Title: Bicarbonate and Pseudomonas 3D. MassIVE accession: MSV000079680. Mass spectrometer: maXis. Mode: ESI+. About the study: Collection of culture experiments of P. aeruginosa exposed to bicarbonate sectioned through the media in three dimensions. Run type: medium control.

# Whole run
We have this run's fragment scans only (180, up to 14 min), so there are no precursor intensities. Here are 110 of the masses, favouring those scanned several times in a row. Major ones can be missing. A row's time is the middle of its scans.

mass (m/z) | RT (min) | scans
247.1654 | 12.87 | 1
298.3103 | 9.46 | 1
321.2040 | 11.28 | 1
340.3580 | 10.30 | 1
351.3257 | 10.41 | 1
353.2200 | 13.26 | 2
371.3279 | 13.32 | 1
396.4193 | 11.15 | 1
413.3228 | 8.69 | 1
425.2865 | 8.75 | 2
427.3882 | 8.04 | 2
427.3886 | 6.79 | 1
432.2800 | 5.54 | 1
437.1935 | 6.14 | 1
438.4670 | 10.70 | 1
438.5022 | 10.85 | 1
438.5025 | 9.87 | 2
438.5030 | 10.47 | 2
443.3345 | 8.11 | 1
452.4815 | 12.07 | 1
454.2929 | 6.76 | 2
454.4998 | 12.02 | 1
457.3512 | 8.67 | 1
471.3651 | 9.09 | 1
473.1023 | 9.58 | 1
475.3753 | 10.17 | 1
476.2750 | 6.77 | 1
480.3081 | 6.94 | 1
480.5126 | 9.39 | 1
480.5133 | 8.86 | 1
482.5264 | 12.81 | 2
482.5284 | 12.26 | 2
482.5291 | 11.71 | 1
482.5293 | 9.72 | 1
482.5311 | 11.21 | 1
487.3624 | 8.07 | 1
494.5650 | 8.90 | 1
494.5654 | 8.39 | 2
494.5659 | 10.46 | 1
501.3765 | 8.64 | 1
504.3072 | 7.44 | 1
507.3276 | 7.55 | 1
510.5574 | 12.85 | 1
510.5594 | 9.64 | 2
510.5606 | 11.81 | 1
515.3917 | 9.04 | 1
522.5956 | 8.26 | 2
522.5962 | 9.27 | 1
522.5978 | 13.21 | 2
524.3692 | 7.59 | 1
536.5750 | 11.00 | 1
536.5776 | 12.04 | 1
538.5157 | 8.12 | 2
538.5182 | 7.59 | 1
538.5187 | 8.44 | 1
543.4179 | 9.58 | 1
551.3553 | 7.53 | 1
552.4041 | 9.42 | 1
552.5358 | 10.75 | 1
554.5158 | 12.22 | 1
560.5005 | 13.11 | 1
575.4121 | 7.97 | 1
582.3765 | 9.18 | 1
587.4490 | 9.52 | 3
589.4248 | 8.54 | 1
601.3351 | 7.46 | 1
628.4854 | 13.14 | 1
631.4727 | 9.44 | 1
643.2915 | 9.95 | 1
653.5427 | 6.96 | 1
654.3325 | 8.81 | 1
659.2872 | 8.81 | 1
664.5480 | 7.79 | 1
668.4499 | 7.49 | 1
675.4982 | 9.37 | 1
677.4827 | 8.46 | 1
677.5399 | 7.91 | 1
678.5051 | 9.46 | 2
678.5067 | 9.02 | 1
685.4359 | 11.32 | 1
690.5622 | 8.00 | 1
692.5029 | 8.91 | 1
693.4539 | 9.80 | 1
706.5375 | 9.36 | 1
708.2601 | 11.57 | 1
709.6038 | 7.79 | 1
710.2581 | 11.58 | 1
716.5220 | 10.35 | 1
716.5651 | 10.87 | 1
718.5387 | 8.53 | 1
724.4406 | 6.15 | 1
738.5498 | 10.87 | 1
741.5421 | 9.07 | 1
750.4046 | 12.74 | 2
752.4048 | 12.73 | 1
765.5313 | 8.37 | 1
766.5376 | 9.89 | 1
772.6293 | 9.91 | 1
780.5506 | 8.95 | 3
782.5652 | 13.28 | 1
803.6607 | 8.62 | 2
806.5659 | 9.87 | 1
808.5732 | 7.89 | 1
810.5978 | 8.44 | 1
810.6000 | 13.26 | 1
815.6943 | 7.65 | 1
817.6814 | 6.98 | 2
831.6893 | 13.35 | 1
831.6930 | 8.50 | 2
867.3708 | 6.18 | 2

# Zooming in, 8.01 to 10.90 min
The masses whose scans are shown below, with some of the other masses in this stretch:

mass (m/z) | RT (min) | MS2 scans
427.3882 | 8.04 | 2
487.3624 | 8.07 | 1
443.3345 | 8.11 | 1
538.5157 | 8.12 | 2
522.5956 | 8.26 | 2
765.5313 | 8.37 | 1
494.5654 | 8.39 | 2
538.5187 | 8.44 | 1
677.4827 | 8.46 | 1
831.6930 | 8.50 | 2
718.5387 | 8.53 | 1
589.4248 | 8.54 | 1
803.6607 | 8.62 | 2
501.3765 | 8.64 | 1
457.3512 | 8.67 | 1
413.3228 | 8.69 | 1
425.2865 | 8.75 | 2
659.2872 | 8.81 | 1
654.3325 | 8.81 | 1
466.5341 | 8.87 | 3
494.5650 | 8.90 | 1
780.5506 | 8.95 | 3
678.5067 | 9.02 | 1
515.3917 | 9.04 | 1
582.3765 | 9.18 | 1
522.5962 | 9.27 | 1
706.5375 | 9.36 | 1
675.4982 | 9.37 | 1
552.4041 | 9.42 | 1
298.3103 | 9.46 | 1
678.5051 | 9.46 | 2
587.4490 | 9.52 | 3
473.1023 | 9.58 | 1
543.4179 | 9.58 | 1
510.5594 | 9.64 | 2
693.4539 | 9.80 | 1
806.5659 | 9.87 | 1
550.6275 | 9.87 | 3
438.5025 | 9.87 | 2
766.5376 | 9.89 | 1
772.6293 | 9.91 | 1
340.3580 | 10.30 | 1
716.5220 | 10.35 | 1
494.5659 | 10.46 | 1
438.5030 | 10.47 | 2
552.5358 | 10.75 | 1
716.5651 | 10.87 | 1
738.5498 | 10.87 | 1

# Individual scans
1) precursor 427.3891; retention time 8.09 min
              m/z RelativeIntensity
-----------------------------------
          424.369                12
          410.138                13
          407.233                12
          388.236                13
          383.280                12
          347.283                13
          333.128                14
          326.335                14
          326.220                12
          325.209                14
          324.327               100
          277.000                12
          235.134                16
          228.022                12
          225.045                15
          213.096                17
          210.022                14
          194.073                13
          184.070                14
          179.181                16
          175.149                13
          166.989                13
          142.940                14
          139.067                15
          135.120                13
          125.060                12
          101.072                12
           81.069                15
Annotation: Ion formula probably C25H51N2O3+. A better scan would help confirm this. Some main peaks are unassigned, so the spectrum may be mixed.

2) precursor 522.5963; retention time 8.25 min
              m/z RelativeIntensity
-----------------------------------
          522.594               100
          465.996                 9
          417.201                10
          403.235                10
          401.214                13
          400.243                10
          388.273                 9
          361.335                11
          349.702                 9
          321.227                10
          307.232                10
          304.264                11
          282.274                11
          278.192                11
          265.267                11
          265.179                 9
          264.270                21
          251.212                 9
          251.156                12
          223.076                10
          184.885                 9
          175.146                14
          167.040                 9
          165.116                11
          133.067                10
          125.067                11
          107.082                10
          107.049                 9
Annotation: Ion formula probably C36H76N+.

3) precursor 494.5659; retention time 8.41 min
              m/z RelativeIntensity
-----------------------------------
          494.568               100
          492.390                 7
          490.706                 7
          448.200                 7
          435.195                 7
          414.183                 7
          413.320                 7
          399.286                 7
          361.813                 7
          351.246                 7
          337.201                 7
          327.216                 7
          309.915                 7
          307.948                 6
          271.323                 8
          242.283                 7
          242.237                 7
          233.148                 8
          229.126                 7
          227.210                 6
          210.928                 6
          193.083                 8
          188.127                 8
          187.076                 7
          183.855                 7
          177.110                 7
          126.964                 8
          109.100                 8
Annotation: Ion formula probably C34H72N+.

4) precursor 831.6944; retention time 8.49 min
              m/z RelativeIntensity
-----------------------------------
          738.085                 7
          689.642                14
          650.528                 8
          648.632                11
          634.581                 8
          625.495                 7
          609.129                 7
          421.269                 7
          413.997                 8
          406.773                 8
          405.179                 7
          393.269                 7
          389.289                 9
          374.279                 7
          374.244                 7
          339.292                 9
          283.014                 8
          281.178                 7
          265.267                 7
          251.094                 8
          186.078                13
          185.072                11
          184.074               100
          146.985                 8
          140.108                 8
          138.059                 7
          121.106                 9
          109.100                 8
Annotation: Ion formula probably C47H96N2O7P+.
Peaks: 625.495 C32H70N2O7P+; 374.279 C20H41NO3P+; 374.244 C19H37NO4P+; 140.108 C8H14NO+; 109.100 C8H13+

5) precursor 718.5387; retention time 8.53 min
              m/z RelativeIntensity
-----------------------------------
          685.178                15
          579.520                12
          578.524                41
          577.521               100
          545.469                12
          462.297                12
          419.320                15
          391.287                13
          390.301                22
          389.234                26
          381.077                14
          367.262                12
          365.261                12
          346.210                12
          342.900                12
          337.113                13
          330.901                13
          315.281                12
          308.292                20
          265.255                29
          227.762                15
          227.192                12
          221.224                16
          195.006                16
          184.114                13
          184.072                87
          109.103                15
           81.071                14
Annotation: The ion is C39H77NO8P+. Likely class: Glycerophospholipids.
Peaks: 577.521 C37H69O4+; 545.469 C32H66O4P+; 462.297 C23H45NO6P+; 391.287 C27H37NO+•; 390.301 C24H40NO3+; 308.292 C20H38NO+; 221.224 C16H29+; 195.006 C5H8O6P+; 184.072 C5H15NO4P+; 81.071 C6H9+

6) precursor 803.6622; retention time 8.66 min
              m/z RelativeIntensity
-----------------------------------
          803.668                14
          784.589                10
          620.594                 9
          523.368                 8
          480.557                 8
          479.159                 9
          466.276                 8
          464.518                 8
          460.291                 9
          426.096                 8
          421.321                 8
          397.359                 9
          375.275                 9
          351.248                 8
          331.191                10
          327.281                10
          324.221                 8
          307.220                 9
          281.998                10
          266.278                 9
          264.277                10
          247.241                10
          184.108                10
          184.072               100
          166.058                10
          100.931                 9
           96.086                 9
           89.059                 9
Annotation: Ion formula probably C45H92N2O7P+.
Peaks: 803.668 C45H92N2O7P+ precursor; 620.594 C40H78NO3+; 464.518 C32H66N+; 247.241 C18H31+; 184.108 C6H19NO3P+; 184.072 C5H15NO4P+

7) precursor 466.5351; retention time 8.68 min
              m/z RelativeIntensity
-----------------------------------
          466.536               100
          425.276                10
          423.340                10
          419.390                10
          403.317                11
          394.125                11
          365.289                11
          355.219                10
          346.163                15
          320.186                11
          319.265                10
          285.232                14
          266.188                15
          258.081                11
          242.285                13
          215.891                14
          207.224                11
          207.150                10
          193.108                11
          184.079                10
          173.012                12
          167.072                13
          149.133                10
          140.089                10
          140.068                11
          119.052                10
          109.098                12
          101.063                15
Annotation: Ion formula probably C32H68N+. Some main peaks are unassigned, so the spectrum may be mixed.

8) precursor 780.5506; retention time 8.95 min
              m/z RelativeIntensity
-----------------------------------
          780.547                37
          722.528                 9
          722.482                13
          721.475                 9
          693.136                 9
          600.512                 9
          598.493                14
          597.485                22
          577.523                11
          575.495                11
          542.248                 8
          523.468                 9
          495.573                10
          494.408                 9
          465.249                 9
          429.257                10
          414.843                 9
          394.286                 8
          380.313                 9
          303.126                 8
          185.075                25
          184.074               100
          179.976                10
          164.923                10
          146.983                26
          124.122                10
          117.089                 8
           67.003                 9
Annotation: Likely the lipid PC 36:5 (C44H78NO8P, [M+H]+).
Peaks: 780.547 C44H79NO8P+ precursor; 722.482 C41H71O8P+•; 721.475 C41H70O8P+ (C3H9N lost); 523.468 C33H63O4+; 380.313 C23H42NO3+; 146.983 C4H4O4P+

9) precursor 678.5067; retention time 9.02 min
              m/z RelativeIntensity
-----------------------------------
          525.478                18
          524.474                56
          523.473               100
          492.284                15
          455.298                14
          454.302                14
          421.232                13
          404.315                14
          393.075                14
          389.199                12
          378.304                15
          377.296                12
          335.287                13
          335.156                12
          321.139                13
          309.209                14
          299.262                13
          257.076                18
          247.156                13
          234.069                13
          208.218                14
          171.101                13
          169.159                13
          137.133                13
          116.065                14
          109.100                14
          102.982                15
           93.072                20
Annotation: Ion formula probably C36H73NO8P+.
Peaks: 523.473 C33H63O4+; 421.232 C20H38O7P+; 309.209 C21H27NO+•; 299.262 C21H33N+•; 247.156 C15H21NO2+•; 171.101 C9H15O3+; 169.159 C11H21O+; 137.133 C10H17+

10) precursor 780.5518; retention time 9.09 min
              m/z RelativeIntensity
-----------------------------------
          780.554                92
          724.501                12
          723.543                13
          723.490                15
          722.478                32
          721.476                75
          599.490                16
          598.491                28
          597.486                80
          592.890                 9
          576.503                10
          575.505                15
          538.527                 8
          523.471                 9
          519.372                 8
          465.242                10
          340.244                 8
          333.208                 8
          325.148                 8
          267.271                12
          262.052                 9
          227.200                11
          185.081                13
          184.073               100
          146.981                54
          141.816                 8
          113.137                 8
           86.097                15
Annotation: Tentatively the lipid PC 36:5 (C44H78NO8P, [M+H]+).
Peaks: 780.554 C44H79NO8P+ precursor; 723.490 C41H72O8P+ (C3H7N lost); 721.476 C41H70O8P+ (C3H9N lost); 523.471 C33H63O4+; 465.242 C25H38O6P+; 227.200 C14H27O2+; 185.081 C9H13O4+; 184.073 C5H15NO4P+; 86.097 C5H12N+

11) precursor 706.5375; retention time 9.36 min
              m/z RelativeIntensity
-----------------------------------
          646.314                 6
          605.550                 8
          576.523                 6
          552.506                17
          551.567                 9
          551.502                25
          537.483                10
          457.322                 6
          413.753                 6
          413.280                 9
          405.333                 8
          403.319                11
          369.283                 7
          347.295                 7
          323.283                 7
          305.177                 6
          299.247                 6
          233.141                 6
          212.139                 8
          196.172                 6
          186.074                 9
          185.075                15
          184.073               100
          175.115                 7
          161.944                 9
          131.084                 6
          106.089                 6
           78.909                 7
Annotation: Level 3: PC 30:0 | C38H76NO8P | [M+H]+. Sum composition; the individual chains are not resolved.
Peaks: 551.502 C35H67O4+; 347.295 C23H39O2+; 212.139 C8H23NO3P+; 184.073 C5H15NO4P+

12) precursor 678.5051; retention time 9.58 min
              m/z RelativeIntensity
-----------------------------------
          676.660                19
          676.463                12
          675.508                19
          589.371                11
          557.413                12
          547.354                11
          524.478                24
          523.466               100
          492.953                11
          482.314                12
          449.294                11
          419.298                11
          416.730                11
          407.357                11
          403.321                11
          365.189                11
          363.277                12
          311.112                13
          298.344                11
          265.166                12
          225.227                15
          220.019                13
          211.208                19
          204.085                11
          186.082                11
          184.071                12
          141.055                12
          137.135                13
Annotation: Ion formula probably C36H73NO8P+.

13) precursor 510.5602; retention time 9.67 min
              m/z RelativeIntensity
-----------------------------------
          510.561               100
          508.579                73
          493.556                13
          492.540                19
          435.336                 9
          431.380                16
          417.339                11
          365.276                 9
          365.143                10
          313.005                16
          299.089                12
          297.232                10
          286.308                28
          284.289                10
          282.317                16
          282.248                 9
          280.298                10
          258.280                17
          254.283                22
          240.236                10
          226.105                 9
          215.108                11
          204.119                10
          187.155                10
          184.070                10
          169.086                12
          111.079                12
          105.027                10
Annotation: Ion formula probably C34H72NO+. A better scan would help confirm this.

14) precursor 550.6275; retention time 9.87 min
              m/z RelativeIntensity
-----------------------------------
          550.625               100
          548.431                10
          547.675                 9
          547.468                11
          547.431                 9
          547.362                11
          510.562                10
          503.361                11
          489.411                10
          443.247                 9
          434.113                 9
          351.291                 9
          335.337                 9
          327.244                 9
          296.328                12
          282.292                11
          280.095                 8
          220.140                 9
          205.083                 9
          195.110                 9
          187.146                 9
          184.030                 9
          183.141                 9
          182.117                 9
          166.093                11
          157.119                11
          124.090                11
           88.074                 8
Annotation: Ion formula probably C38H80N+.

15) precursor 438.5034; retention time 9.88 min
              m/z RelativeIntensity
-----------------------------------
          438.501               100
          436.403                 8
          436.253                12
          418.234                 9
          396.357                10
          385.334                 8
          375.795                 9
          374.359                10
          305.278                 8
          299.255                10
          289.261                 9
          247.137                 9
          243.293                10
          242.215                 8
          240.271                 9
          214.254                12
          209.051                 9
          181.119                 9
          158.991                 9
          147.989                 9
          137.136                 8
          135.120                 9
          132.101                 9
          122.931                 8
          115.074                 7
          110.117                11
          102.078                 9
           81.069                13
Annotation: Ion formula probably C30H64N+.

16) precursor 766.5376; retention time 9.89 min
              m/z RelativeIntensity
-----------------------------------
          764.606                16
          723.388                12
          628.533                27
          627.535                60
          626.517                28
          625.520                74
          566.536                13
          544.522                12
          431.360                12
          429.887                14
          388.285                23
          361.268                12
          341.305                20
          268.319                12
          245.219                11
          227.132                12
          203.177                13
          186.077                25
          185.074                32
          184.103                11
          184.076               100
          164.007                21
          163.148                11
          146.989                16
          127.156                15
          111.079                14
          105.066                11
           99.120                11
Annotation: The ion is C43H77NO8P+. Likely class: Glycerophospholipids.
Peaks: 627.535 C41H71O4+; 625.520 C41H69O4+; 388.285 C24H38NO3+; 341.305 C21H41O3+; 186.077 C8H12NO4+; 184.076 C12H10NO+; 163.148 C12H19+

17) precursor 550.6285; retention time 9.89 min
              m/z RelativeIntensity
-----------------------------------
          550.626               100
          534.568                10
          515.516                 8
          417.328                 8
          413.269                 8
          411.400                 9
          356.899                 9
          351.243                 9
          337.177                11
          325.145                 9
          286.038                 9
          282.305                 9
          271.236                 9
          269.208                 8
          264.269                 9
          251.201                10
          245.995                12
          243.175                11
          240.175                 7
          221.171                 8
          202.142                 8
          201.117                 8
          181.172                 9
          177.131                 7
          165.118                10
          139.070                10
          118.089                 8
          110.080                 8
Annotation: Ion formula probably C38H80N+.

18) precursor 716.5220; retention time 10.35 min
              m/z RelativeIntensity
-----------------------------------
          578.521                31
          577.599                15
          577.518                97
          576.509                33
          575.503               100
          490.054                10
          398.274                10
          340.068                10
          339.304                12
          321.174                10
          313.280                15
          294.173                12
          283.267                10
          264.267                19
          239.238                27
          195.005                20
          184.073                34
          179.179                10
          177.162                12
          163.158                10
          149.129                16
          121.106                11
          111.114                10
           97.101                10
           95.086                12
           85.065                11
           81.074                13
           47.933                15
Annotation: The ion is C39H75NO8P+.
Peaks: 577.518 C37H69O4+; 576.509 C33H71NO4P+; 575.503 C37H67O4+; 339.304 C25H39+; 264.267 C18H34N+; 239.238 C16H31O+; 195.005 C5H8O6P+; 184.073 C5H15NO4P+; 179.179 C13H23+; 177.162 C13H21+; 97.101 C7H13+; 95.086 C7H11+; 85.065 C5H9O+

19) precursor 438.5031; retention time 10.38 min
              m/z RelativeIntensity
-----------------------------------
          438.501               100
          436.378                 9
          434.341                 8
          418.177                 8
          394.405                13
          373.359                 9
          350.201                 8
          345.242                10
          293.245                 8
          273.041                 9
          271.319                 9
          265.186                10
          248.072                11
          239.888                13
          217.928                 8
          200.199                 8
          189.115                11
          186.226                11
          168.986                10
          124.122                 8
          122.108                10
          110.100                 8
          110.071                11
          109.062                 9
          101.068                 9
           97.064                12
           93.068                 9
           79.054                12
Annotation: Ion formula probably C30H64N+.

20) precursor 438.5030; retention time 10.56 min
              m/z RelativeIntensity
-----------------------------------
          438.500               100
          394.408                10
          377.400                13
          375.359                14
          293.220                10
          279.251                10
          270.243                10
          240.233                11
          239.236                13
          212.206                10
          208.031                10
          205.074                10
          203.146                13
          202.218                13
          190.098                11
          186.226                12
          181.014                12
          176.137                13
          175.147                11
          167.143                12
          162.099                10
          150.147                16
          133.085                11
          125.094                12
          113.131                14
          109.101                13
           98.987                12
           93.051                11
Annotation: Ion formula probably C30H64N+. Some main peaks are unassigned, so the spectrum may be mixed.

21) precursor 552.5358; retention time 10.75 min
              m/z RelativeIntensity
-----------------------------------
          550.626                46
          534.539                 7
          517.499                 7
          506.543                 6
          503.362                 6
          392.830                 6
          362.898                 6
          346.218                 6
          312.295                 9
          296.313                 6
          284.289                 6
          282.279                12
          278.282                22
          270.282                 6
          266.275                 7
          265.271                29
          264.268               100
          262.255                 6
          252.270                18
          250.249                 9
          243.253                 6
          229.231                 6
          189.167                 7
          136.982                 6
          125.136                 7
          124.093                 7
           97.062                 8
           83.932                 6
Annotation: Cer 18:1;O2/17:0, C35H69NO3, [M+H]+; ceramide by its class-specific fragments.
Peaks: 517.499 C35H65O2+ (H2O + NH3 lost); 282.279 C18H36NO+; 278.282 C19H36N+; 264.268 C18H34N+; 252.270 C17H34N+

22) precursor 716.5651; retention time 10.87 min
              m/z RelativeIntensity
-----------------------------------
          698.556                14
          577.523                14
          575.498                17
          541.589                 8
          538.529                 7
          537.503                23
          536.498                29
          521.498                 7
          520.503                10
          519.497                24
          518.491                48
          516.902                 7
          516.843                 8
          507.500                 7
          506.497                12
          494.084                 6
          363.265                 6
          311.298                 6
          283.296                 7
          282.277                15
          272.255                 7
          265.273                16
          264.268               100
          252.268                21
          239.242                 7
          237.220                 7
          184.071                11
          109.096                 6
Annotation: C40H78NO9+; most likely C40H77NO9 as [M+H]+. No structure assigned. Likely class: Sphingolipids.
Peaks: 698.556 C40H76NO8+ (H2O lost); 575.498 C37H67O4+; 537.503 C38H65O+; 536.498 C38H64O+•; 518.491 C34H64NO2+; 363.265 C26H35O+; 282.277 C18H36NO+; 264.268 C18H34N+; 252.268 C17H34N+; 237.220 C16H29O+

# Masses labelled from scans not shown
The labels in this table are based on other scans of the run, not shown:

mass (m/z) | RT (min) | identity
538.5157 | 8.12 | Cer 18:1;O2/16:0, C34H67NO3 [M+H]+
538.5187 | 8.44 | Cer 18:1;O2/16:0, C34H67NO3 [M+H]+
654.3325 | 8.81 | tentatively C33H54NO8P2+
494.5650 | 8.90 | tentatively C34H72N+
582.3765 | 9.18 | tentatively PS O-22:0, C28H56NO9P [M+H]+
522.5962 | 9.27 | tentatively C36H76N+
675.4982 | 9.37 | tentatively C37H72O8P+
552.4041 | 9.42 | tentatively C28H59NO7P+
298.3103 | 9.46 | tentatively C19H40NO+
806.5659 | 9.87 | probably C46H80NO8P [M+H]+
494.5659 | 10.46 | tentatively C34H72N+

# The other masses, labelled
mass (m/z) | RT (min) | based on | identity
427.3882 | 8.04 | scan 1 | tentatively C25H51N2O3+ (the spectrum may be mixed)
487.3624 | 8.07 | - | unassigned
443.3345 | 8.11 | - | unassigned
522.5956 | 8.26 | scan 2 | tentatively C36H76N+
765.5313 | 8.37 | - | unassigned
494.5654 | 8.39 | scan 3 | tentatively C34H72N+
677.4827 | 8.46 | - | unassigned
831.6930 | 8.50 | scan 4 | tentatively C47H96N2O7P+
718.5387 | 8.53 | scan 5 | C39H77NO8P+
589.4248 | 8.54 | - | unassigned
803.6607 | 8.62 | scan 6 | tentatively C45H92N2O7P+
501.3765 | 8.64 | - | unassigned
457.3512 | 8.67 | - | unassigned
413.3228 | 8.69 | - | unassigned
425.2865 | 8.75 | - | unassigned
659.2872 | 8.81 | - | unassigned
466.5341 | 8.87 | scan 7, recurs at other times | tentatively C32H68N+ (the spectrum may be mixed) (perhaps background, or a peak's tail)
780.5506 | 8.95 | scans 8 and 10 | likely PC 36:5, C44H78NO8P [M+H]+
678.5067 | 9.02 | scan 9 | tentatively C36H73NO8P+
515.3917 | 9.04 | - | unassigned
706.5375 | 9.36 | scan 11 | PC 30:0, C38H76NO8P [M+H]+
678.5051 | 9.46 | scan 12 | tentatively C36H73NO8P+
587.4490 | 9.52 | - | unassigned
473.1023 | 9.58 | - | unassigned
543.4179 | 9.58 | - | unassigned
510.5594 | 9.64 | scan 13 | tentatively C34H72NO+
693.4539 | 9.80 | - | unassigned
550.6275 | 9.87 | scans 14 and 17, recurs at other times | tentatively C38H80N+ (perhaps background, or a peak's tail)
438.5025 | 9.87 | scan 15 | tentatively C30H64N+
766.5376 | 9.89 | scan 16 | C43H77NO8P+
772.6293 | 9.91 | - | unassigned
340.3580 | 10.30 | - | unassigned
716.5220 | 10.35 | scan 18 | C39H75NO8P+
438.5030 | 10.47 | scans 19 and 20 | tentatively C30H64N+
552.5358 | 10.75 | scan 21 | Cer 18:1;O2/17:0, C35H69NO3 [M+H]+
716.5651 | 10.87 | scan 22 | probably C40H77NO9 [M+H]+
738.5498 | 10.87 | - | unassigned